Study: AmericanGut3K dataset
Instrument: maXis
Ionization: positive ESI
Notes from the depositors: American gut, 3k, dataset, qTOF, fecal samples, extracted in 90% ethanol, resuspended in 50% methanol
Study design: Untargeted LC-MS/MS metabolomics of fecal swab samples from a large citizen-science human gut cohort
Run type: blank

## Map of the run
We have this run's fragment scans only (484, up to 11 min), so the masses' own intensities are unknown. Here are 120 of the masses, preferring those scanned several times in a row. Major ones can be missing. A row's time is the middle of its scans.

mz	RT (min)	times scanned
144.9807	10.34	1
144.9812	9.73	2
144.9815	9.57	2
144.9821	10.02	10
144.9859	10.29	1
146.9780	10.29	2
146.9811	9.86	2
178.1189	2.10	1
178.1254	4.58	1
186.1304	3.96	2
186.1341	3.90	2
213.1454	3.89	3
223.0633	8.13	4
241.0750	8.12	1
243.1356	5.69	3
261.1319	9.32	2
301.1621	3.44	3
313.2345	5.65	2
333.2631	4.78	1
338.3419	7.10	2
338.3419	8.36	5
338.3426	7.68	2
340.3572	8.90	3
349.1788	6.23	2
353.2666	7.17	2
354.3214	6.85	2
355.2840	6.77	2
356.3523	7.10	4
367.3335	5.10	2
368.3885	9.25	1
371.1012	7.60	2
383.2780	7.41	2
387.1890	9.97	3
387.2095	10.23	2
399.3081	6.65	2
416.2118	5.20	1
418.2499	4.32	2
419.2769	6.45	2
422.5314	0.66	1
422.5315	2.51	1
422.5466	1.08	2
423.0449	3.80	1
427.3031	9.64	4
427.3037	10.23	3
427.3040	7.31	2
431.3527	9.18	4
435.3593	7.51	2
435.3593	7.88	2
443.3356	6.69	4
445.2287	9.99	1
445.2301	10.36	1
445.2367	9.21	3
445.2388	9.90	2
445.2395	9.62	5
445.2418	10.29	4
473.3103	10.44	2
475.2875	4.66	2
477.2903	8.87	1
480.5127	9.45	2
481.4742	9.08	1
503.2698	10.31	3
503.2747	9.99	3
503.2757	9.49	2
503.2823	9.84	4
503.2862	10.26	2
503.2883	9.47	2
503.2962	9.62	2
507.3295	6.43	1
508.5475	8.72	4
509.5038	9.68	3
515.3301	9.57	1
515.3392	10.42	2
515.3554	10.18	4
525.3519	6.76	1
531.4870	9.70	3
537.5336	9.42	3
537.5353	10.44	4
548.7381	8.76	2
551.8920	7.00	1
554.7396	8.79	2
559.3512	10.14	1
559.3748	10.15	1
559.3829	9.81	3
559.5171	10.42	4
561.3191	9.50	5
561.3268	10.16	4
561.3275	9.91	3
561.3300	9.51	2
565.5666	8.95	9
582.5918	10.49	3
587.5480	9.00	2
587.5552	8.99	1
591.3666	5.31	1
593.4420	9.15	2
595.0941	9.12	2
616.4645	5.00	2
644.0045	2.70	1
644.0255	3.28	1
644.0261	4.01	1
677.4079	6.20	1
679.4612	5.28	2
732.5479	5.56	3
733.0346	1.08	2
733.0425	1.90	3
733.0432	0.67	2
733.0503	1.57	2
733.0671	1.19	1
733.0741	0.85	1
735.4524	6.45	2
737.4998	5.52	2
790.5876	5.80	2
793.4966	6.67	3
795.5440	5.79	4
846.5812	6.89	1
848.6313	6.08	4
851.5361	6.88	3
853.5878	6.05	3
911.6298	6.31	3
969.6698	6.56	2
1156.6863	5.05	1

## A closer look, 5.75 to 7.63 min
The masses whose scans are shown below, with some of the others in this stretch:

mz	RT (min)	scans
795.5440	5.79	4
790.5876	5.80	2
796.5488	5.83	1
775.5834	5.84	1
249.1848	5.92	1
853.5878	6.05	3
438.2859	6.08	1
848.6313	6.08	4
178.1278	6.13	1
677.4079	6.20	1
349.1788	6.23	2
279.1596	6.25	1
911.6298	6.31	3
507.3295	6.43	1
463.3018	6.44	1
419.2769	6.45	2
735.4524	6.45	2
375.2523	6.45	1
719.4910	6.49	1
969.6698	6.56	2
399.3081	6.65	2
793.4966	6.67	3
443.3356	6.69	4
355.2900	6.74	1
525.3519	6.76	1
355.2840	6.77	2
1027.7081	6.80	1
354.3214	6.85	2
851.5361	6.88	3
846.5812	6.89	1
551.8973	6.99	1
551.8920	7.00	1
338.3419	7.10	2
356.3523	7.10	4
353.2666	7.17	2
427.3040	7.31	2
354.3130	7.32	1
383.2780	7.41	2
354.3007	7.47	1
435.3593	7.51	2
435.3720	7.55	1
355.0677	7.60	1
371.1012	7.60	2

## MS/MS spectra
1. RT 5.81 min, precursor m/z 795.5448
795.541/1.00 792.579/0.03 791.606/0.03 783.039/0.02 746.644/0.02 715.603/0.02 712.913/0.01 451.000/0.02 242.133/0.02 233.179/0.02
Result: Tentative composition C39H80NaO14+. Another ion of the same compound would help confirm this.

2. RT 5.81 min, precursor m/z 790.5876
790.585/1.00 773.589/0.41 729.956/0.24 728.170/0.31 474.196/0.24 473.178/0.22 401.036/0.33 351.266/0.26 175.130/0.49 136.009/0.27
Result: Tentative composition C39H84NO14+. A better scan would help confirm this.

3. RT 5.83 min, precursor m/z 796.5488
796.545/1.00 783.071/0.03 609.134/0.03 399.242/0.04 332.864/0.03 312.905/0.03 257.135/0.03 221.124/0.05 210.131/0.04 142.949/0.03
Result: Tentative composition C42H80NNaO9P+. Another ion of the same compound would help confirm this.

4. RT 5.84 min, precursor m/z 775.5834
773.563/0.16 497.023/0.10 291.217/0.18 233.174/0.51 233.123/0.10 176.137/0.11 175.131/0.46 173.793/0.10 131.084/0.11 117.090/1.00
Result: By mass alone: 131.084 C10H11+. Formula: undetermined. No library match.

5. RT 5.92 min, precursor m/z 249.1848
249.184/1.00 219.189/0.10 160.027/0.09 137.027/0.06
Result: Tentative composition C16H25O2+.

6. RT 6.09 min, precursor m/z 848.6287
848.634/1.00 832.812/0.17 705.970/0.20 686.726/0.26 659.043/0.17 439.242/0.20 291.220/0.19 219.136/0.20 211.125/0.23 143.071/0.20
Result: Tentative composition C42H90NO15+. A better scan would help confirm this. Some main peaks are unassigned, so the spectrum may be mixed.

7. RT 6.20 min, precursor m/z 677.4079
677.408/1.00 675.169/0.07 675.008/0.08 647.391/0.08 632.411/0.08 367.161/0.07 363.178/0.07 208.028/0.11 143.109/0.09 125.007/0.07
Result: Tentative composition C34H61O13+. A better scan would help confirm this.

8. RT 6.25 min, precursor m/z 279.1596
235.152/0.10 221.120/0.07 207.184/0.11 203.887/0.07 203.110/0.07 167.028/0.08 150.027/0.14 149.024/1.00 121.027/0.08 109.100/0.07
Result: The ion is C16H23O4+. A better scan would help confirm this.

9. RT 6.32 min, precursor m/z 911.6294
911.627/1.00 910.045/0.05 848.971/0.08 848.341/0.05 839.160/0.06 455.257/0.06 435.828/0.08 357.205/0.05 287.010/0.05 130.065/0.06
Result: Tentative composition C45H92NaO16+. Another ion of the same compound would help confirm this.

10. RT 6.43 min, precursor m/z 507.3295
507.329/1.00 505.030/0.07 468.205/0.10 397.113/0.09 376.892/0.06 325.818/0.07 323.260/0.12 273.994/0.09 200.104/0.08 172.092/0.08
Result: The ion is C27H48NaO7+. A better scan would help confirm this.

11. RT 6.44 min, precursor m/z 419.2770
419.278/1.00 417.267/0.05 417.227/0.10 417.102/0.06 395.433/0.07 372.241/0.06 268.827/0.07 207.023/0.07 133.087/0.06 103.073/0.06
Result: Tentative composition C25H39O5+. A better scan would help confirm this.

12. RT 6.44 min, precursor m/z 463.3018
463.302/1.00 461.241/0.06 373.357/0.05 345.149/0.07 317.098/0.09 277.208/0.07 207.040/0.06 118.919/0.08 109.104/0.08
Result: The ion is C25H44NaO6+. Another ion of the same compound would help confirm this.

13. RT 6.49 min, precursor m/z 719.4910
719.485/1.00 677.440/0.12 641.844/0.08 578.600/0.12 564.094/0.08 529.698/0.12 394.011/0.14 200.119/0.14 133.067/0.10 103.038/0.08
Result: Tentative composition C36H72NaO12+. Another ion of the same compound would help confirm this.

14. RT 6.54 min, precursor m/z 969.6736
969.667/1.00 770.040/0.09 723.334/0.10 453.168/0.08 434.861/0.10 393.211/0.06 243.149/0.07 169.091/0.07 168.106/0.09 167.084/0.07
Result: Tentative composition C48H98NaO17+. Another ion of the same compound would help confirm this.

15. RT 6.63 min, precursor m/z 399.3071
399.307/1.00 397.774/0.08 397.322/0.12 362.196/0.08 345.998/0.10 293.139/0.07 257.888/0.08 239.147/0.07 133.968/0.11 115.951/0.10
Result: Tentative composition C21H44NaO5+. Another ion of the same compound would help confirm this.

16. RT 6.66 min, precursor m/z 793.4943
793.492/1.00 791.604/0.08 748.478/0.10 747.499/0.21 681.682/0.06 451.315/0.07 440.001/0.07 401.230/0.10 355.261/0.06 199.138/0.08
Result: The ion is C38H74NaO15+. Another ion of the same compound would help confirm this.

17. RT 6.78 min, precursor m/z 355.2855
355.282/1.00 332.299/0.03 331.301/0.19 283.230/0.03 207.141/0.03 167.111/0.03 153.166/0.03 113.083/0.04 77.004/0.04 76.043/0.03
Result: Tentative composition C21H39O4+. A better scan would help confirm this.

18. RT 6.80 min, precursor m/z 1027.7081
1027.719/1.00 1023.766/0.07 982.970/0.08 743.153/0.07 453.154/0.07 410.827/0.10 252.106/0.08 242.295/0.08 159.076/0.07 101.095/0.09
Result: Tentative composition C51H104NaO18+. Another ion of the same compound would help confirm this.

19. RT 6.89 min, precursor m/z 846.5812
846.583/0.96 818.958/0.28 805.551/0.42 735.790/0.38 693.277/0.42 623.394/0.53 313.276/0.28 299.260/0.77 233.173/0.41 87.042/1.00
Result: Tentative composition C42H85O16+. What was isolated is the M+1 isotope of that ion.

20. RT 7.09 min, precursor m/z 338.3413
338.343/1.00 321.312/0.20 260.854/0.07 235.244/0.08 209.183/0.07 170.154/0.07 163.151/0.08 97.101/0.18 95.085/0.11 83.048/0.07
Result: Ion C22H44NO+, likely [M+H]+ of C22H43NO; structure open.

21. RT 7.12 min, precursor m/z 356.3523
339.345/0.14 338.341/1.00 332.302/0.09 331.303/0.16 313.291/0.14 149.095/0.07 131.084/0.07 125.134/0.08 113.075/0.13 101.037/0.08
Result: Ion C22H46NO2+, likely [M+H]+ of C22H45NO2; structure open.
Peaks: 338.341 = C22H44NO+

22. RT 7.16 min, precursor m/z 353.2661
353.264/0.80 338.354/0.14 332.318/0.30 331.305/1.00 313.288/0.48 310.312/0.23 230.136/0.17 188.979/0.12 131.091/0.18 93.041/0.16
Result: The ion is C19H38NaO4+. Another ion of the same compound would help confirm this. Some main peaks are unassigned, so the spectrum may be mixed.

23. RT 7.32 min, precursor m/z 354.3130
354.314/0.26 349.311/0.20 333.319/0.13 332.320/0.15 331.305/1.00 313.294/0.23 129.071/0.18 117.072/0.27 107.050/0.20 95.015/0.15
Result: Tentative composition C23H41NNa+. Another ion of the same compound would help confirm this. Some main peaks are unassigned, so the spectrum may be mixed.

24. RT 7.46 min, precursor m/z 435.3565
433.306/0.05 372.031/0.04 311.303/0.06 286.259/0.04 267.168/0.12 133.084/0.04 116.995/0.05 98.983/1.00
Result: Tentatively Tris(2-ethylhexyl)phosphate, CCCCC(CC)COP(=O)(OCC(CC)CCCC)OCC(CC)CCCC or a related isomer (C24H51O4P, [M+H]+). Class: Organic phosphoric acids and derivatives. A better scan would help confirm this.
Structure candidates for C24H51O4P [M+H]+, most likely first: 0.31 Tris(2-ethylhexyl)phosphate, CCCCC(CC)COP(=O)(OCC(CC)CCCC)OCC(CC)CCCC; 0.05 didodecyl hydrogen phosphate, CCCCCCCCCCCCOP(=O)(O)OCCCCCCCCCCCC; 0.04 trioctyl phosphate, CCCCCCCCOP(=O)(OCCCCCCCC)OCCCCCCCC; 0.60 none of these
Peaks: 98.983 = H4O4P+

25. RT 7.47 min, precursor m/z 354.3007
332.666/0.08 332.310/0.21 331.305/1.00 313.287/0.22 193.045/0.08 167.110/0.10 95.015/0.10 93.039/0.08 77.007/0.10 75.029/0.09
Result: Tentative composition C21H40NO3+. A better scan would help confirm this. Some main peaks are unassigned, so the spectrum may be mixed.

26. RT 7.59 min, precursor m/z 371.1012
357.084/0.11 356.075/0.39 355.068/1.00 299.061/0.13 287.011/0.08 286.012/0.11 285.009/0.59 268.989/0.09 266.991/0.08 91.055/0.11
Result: Likely siloxane background ion.

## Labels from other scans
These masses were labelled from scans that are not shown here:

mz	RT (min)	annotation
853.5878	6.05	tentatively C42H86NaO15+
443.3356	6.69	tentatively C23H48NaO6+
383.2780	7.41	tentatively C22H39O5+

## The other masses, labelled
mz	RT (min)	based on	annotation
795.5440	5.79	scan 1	tentatively C39H80NaO14+
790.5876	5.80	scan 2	tentatively C39H84NO14+
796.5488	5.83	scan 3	tentatively C42H80NNaO9P+
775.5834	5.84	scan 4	unknown
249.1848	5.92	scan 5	tentatively C16H25O2+
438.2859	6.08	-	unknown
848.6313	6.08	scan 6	tentatively C42H90NO15+ (the spectrum may be mixed)
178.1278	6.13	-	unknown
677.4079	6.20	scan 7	tentatively C34H61O13+
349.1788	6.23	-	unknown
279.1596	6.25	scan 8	probably C16H23O4+
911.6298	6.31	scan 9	tentatively C45H92NaO16+
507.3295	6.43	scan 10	probably C27H48NaO7+
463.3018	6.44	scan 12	probably C25H44NaO6+
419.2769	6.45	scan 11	tentatively C25H39O5+
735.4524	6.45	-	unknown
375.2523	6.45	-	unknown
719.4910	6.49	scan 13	tentatively C36H72NaO12+
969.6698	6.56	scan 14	tentatively C48H98NaO17+
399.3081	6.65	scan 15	tentatively C21H44NaO5+
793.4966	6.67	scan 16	probably C38H74NaO15+
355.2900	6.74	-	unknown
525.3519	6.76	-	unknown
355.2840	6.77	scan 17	tentatively C21H39O4+
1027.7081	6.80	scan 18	tentatively C51H104NaO18+
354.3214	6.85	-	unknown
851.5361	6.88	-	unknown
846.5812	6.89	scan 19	perhaps an isotope peak of C42H85O16+
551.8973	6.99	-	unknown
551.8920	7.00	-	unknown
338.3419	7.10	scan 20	probably C22H43NO [M+H]+
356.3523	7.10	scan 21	probably C22H45NO2 [M+H]+
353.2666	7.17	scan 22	probably C19H38NaO4+ (the spectrum may be mixed)
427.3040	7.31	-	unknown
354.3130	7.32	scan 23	tentatively C23H41NNa+ (the spectrum may be mixed)
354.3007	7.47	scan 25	tentatively C21H40NO3+ (the spectrum may be mixed)
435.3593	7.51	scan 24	tentatively Tris(2-ethylhexyl)phosphate or an isomer, C24H51O4P [M+H]+, usually a lab contaminant
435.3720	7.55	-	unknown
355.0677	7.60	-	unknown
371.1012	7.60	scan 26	probably a siloxane background ion